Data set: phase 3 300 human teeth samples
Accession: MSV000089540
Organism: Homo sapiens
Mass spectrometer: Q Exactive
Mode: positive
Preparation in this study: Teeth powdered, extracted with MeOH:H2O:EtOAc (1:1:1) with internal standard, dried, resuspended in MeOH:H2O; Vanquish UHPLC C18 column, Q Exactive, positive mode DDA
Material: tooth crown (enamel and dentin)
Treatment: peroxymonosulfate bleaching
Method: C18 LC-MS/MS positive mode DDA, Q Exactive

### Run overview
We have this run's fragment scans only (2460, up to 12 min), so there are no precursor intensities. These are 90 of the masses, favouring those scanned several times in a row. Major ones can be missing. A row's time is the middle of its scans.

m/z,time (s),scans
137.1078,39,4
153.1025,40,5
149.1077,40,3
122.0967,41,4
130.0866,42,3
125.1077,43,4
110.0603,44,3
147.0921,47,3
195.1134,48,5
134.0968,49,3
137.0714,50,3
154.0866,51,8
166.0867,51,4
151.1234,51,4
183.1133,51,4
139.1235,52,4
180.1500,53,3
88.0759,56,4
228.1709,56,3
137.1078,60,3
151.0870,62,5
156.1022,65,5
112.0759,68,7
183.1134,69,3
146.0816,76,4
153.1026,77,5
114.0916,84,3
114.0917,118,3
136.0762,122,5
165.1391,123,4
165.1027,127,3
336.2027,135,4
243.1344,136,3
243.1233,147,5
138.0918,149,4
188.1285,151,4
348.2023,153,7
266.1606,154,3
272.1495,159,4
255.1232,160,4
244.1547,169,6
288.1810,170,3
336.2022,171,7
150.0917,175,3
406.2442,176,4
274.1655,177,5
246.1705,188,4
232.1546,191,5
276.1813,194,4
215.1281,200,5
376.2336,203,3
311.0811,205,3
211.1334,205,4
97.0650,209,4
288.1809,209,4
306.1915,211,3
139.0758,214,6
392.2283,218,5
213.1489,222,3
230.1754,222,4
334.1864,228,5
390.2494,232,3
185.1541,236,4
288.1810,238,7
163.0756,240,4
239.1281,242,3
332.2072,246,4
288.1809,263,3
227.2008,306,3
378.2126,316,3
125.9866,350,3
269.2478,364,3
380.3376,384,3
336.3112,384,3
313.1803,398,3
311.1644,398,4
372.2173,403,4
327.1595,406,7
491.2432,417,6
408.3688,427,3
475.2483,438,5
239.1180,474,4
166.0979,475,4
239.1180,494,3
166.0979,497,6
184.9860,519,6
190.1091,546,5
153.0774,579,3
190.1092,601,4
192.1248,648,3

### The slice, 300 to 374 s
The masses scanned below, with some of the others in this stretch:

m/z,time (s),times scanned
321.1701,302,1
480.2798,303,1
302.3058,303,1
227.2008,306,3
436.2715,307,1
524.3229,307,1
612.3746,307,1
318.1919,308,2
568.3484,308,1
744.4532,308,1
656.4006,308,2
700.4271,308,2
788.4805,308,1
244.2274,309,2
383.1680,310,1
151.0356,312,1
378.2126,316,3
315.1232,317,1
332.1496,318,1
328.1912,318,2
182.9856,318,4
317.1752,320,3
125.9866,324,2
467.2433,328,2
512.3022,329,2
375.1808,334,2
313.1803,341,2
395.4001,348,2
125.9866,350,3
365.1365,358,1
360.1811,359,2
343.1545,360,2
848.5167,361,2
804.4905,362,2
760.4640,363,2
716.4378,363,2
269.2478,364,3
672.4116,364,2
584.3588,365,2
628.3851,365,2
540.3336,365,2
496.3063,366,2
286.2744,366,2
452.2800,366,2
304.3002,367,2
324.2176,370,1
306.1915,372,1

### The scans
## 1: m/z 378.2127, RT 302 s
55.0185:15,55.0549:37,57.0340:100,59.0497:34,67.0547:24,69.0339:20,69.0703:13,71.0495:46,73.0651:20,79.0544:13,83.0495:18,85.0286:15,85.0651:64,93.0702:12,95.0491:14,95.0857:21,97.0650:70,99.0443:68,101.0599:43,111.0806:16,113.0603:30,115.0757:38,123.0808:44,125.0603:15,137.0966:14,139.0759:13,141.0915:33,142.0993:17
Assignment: Composition C17H32NO8+; not identified further. Estimated probability 0.91.
Annotated peaks:
  141.0915 C8H13O2+
  139.0759 C8H11O2+
  137.0966 C9H13O+
  125.0603 C7H9O2+
  115.0757 C6H11O2+
  113.0603 C6H9O2+
  111.0806 C7H11O+
  101.0599 C5H9O2+
  99.0443 C5H7O2+
  97.0650 C6H9O+
  95.0857 C7H11+
  95.0491 C6H7O+
  93.0702 C7H9+
  85.0651 C5H9O+
  85.0286 C4H5O2+
  83.0495 C5H7O+
  79.0544 C6H7+
  73.0651 C4H9O+
  71.0495 C4H7O+
  69.0703 C5H9+
  69.0339 C4H5O+
  67.0547 C5H7+
  59.0497 C3H7O+
  57.0340 C3H5O+
  55.0549 C4H7+
  55.0185 C3H3O+
Chance of each structure for C17H28O8 [M+NH4]+:
  C(OCC(COCC1CO1)(COCC1CO1)COCC1CO1)C1CO1 23%
  other 77%

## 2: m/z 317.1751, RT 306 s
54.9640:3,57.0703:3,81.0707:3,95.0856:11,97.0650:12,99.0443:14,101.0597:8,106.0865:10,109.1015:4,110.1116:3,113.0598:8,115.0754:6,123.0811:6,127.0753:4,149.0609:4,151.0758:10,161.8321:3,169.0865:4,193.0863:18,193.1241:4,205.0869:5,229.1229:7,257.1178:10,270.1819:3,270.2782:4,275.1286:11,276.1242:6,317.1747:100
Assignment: Composition C19H25O4+; not identified further. Estimated probability 0.99.
Annotated peaks:
  317.1747 precursor
  275.1286 C16H19O4+ loss of C3H6
  257.1178 C16H17O3+ loss of C3H8O
  229.1229 C15H17O2+ loss of C4H8O2
  205.0869 C12H13O3+ loss of C7H12O
  193.0863 C11H13O3+ loss of C8H12O
  169.0865 C9H13O3+ loss of C10H12O
  151.0758 C9H11O2+ loss of C10H14O2
  149.0609 C9H9O2+ loss of C10H16O2
  127.0753 C7H11O2+ loss of C12H14O2
  115.0754 C6H11O2+
  113.0598 C6H9O2+
  109.1015 C8H13+
  101.0597 C5H9O2+
  99.0443 C5H7O2+
  97.0650 C6H9O+
  95.0856 C7H11+
  81.0707 C6H9+
  57.0703 C4H9+

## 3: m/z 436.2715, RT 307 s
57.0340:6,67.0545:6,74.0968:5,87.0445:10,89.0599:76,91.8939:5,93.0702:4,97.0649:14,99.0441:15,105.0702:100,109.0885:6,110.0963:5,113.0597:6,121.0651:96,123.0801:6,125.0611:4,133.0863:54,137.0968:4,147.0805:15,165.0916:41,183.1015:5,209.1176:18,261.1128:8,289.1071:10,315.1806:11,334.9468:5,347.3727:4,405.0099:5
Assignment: Likely formula C24H34O6 ([M+NH4]+, ion C24H38NO6+). Estimated probability 0.85.
Annotated peaks:
  315.1806 C16H27O6+ loss of C8H11N
  261.1128 C15H17O4+ loss of C9H21NO2
  209.1176 C12H17O3+
  183.1015 C10H15O3+
  165.0916 C10H13O2+
  147.0805 C10H11O+
  137.0968 C9H13O+
  121.0651 C8H9O+
  113.0597 C6H9O2+
  105.0702 C8H9+
  99.0441 C5H7O2+
  97.0649 C6H9O+
  93.0702 C7H9+
  87.0445 C4H7O2+
  67.0545 C5H7+
  57.0340 C3H5O+
Chance of each structure for C24H34O6 [M+NH4]+:
  CC(c1ccccc1)c1ccc(OCCOCCOCCOCCOCCO)cc1 (in silico) 10%
  other 90%

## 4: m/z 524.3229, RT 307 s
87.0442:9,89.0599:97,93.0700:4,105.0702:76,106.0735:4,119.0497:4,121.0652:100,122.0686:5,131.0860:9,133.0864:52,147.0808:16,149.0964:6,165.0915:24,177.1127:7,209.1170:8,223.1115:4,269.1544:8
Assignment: Ion formula probably C28H46NO8+. Estimated probability 0.57.
Annotated peaks:
  269.1544 C18H21O2+
  223.1115 C16H15O+
  209.1170 C12H17O3+
  165.0915 C10H13O2+
  149.0964 C10H13O+
  147.0808 C10H11O+
  131.0860 C10H11+
  121.0652 C8H9O+
  105.0702 C8H9+
  93.0700 C7H9+
  87.0442 C4H7O2+

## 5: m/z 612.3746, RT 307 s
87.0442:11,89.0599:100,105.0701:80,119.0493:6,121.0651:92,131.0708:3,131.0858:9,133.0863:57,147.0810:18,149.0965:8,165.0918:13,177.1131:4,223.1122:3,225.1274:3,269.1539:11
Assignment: Likely formula C32H50O10 ([M+NH4]+, ion C32H54NO10+). Estimated probability 0.90.
Annotated peaks:
  269.1539 C18H21O2+
  177.1131 C8H17O4+
  165.0918 C10H13O2+
  149.0965 C10H13O+
  147.0810 C10H11O+
  133.0863 C6H13O3+
  131.0858 C10H11+
  121.0651 C8H9O+
  119.0493 C8H7O+
  105.0701 C8H9+
  89.0599 C4H9O2+
  87.0442 C4H7O2+
Chance of each structure for C32H50O10 [M+NH4]+:
  CC(c1ccccc1)c1ccc(OCCOCCOCCOCCOCCOCCOCCOCCOCCO)cc1 (in silico) 9%
  OCCOCCOCCOCCOCCOCCOCCOCCOCCOc1ccccc1CCc1ccccc1 (in silico) 3%
  other 88%

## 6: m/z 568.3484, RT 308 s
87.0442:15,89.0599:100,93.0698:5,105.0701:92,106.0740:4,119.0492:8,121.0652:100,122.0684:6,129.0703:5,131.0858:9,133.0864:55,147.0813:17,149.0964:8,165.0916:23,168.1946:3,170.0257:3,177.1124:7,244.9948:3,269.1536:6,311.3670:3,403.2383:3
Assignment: Likely formula C30H46O9 ([M+NH4]+, ion C30H50NO9+). Estimated probability 0.87.
Annotated peaks:
  269.1536 C18H21O2+
  177.1124 C8H17O4+
  165.0916 C10H13O2+
  149.0964 C10H13O+
  147.0813 C10H11O+
  133.0864 C6H13O3+
  131.0858 C10H11+
  129.0703 C10H9+
  121.0652 C8H9O+
  119.0492 C8H7O+
  105.0701 C8H9+
  93.0698 C7H9+
  89.0599 C4H9O2+
  87.0442 C4H7O2+
Chance of each structure for C30H46O9 [M+NH4]+:
  CC(c1ccccc1)c1ccc(OCCOCCOCCOCCOCCOCCOCCOCCO)cc1 (in silico) 10%
  other 90%

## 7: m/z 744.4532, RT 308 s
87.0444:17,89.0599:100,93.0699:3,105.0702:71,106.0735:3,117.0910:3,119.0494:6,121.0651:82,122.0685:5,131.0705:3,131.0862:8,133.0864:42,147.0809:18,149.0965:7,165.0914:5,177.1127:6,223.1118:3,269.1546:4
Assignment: Likely formula C38H62O13 ([M+NH4]+, ion C38H66NO13+). Estimated probability 0.87.
Annotated peaks:
  269.1546 C18H21O2+
  177.1127 C8H17O4+
  165.0914 C10H13O2+
  149.0965 C10H13O+
  147.0809 C10H11O+
  133.0864 C6H13O3+
  131.0862 C10H11+
  121.0651 C8H9O+
  119.0494 C8H7O+
  105.0702 C8H9+
  89.0599 C4H9O2+
  87.0444 C4H7O2+

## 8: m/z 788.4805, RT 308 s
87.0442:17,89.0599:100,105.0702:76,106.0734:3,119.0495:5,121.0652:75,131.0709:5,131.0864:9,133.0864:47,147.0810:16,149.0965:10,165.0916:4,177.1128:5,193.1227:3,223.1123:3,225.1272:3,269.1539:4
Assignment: Likely formula C40H66O14 ([M+NH4]+, ion C40H70NO14+). Estimated probability 0.80.
Annotated peaks:
  269.1539 C18H21O2+
  177.1128 C8H17O4+
  165.0916 C10H13O2+
  149.0965 C10H13O+
  147.0810 C10H11O+
  133.0864 C6H13O3+
  131.0864 C10H11+
  131.0709 C6H11O3+
  121.0652 C8H9O+
  119.0495 C8H7O+
  105.0702 C8H9+
  89.0599 C4H9O2+
  87.0442 C4H7O2+

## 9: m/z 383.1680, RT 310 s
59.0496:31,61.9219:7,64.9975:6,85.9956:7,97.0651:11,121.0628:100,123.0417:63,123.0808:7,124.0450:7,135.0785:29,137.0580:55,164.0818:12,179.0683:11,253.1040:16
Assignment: Likely formula C17H28O8 ([M+Na]+, ion C17H28NaO8+). This scan alone may not settle the call. Estimated probability 0.81.
Annotated peaks:
  179.0683 C8H12NaO3+
  137.0580 C6H10NaO2+
  135.0785 C7H12NaO+
  123.0417 C5H8NaO2+
  121.0628 C6H10NaO+
  97.0651 C6H9O+
  59.0496 C3H7O+

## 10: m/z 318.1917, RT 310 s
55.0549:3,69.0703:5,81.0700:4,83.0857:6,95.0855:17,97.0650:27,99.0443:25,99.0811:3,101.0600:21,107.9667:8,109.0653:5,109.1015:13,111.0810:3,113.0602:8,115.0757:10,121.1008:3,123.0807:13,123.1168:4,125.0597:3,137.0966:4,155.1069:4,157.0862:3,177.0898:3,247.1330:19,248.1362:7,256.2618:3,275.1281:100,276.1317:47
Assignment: Composition C15H28NO6+; not identified further. This scan alone may not settle the call. Some main peaks are unassigned, so the spectrum may be mixed.

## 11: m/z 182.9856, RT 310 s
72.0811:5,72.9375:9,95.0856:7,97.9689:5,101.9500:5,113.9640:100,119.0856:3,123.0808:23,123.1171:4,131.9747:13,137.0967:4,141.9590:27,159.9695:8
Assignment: Reads as inorganic or metal-containing ion. Estimated probability 0.80.

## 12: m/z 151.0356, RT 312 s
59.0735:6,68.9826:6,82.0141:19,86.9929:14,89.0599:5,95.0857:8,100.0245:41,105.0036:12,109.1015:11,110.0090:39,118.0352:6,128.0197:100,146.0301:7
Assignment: Reads as magnesium adduct ion (MgC5H7N2O2+). Estimated probability 0.79.

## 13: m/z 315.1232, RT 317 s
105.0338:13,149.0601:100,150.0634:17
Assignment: [M+H]+ of C18H18O5, probably Diethylene glycol dibenzoate, O=C(OCCOCCOC(=O)c1ccccc1)c1ccccc1. Estimated probability 0.84.
Annotated peaks:
  149.0601 C9H9O2+ loss of C9H10O3
  105.0338 C7H5O+ benzoyl
Chance of each structure for C18H18O5 [M+H]+:
  Diethylene glycol dibenzoate, O=C(OCCOCCOC(=O)c1ccccc1)c1ccccc1 84%
  other 16%

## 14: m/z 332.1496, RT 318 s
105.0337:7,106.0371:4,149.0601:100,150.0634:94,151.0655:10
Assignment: Appears at about the same time as scan 13, and the two masses fit one molecule, C18H18O5, as [M+H]+ there and [M+NH4]+ here. C18H18O5, seen as [M+NH4]+; assigned to Diethylene glycol dibenzoate, O=C(OCCOCCOC(=O)c1ccccc1)c1ccccc1. Some main peaks are unassigned, so the spectrum may be mixed.

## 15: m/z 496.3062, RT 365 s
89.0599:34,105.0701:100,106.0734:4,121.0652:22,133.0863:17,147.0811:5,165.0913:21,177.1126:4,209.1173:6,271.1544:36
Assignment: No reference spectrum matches. Formula candidates: C23H47NO8P+ 0.10. Small ions: 133.0863 C6H13O3+, 121.0652 C8H9O+, 105.0701 C8H9+, 89.0599 C4H9O2+.

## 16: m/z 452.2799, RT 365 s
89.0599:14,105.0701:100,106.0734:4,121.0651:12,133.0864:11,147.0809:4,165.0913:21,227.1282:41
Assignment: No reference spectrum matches. Formula candidates: C20H42N3O6S+ 0.16. Small ions: 133.0864 C6H13O3+, 121.0651 C8H9O+, 105.0701 C8H9+, 89.0599 C4H9O2+.

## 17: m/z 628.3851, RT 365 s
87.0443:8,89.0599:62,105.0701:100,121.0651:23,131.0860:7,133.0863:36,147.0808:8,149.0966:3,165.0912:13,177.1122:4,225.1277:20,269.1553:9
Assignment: Ion formula probably C36H54NO8+. This scan alone may not settle the call. Estimated probability 0.76.
Annotated peaks:
  269.1553 C18H21O2+
  225.1277 C16H17O+
  165.0912 C10H13O2+
  147.0808 C10H11O+
  131.0860 C10H11+
  121.0651 C8H9O+
  105.0701 C8H9+
  87.0443 C4H7O2+

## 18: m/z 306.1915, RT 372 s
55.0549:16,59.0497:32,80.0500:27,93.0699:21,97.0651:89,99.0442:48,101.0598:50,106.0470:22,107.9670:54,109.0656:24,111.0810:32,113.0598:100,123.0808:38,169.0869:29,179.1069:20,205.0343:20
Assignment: Ion formula probably C14H28NO6+. The call may need more than this one scan. Estimated probability 0.77.
Annotated peaks:
  179.1069 C11H15O2+
  113.0598 C6H9O2+ loss of C8H19NO4
  111.0810 C7H11O+ loss of C7H17NO5
  109.0656 C7H9O+
  101.0598 C5H9O2+
  99.0442 C5H7O2+
  97.0651 C6H9O+
  93.0699 C7H9+
  59.0497 C3H7O+
  55.0549 C4H7+

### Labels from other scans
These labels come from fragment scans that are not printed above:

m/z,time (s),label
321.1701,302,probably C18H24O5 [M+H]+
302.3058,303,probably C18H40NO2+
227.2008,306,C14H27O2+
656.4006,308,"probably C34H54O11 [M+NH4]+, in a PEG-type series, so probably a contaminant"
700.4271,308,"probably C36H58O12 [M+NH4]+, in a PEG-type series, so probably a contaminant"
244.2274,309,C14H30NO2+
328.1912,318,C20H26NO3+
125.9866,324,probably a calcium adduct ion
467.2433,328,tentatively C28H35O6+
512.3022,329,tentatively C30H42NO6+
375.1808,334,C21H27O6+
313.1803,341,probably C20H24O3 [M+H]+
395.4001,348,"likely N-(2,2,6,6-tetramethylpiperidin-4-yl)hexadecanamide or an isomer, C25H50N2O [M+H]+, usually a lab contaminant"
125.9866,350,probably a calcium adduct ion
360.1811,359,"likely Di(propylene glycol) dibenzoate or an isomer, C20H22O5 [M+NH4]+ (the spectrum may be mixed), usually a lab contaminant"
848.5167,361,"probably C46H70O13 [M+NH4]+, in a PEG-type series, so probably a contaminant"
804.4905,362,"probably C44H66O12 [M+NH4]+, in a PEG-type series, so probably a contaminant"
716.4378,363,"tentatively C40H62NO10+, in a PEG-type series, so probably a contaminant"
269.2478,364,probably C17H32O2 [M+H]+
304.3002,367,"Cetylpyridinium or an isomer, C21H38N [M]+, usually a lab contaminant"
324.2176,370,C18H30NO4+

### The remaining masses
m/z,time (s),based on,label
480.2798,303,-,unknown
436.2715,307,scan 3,probably C24H34O6 [M+NH4]+
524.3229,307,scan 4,"tentatively C28H46NO8+, in a PEG-type series, so probably a contaminant"
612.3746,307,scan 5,"probably C32H50O10 [M+NH4]+, in a PEG-type series, so probably a contaminant"
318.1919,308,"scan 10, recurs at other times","probably C15H28NO6+ (the spectrum may be mixed) (perhaps background, or a peak's tail)"
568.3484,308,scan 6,"probably C30H46O9 [M+NH4]+, in a PEG-type series, so probably a contaminant"
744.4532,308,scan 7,"probably C38H62O13 [M+NH4]+, in a PEG-type series, so probably a contaminant"
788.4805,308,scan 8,"probably C40H66O14 [M+NH4]+, in a PEG-type series, so probably a contaminant"
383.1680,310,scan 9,probably C17H28O8 [M+Na]+
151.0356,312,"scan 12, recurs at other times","probably a magnesium adduct ion (perhaps background, or a peak's tail)"
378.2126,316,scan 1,C17H32NO8+
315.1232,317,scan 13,"likely Diethylene glycol dibenzoate, C18H18O5 [M+H]+, usually a lab contaminant"
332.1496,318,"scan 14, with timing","probably [M+NH4]+ of the molecule that gives 315.1232 (likely Diethylene glycol dibenzoate), usually a lab contaminant"
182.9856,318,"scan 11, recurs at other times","probably an inorganic or metal-containing ion (perhaps background, or a peak's tail)"
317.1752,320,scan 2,C19H25O4+
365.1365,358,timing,"probably [M+Na]+ of the molecule that gives 360.1811 (likely Di(propylene glycol) dibenzoate or an isomer), usually a lab contaminant"
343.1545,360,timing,"probably [M+H]+ of the molecule that gives 360.1811 (likely Di(propylene glycol) dibenzoate or an isomer), usually a lab contaminant"
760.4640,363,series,"probably an ethoxylated polymer, one of a series with steps of C2H4O"
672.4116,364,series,"probably an ethoxylated polymer, one of a series with steps of C2H4O"
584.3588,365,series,"probably an ethoxylated polymer, one of a series with steps of C2H4O"
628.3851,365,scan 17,"tentatively C36H54NO8+, in a PEG-type series, so probably a contaminant"
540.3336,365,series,"probably an ethoxylated polymer, one of a series with steps of C2H4O"
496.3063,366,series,"probably an ethoxylated polymer, one of a series with steps of C2H4O"
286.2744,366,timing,probably [M+NH4]+ of the molecule that gives 269.2478 (C17H32O2)
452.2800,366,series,"probably an ethoxylated polymer, one of a series with steps of C2H4O"
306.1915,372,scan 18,tentatively C14H28NO6+

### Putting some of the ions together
- At 317 s, 2 masses probably come from one molecule, likely Diethylene glycol dibenzoate (C18H18O5), usually a lab contaminant: 315.1232 [M+H]+ and 332.1496 [M+NH4]+.
- At 359 s, 3 masses probably come from one molecule, likely Di(propylene glycol) dibenzoate or an isomer (C20H22O5), usually a lab contaminant: 360.1811 [M+NH4]+, 343.1545 [M+H]+ and 365.1365 [M+Na]+.
- At 364 s, 2 masses probably come from one molecule, C17H32O2: 269.2478 [M+H]+ and 286.2744 [M+NH4]+.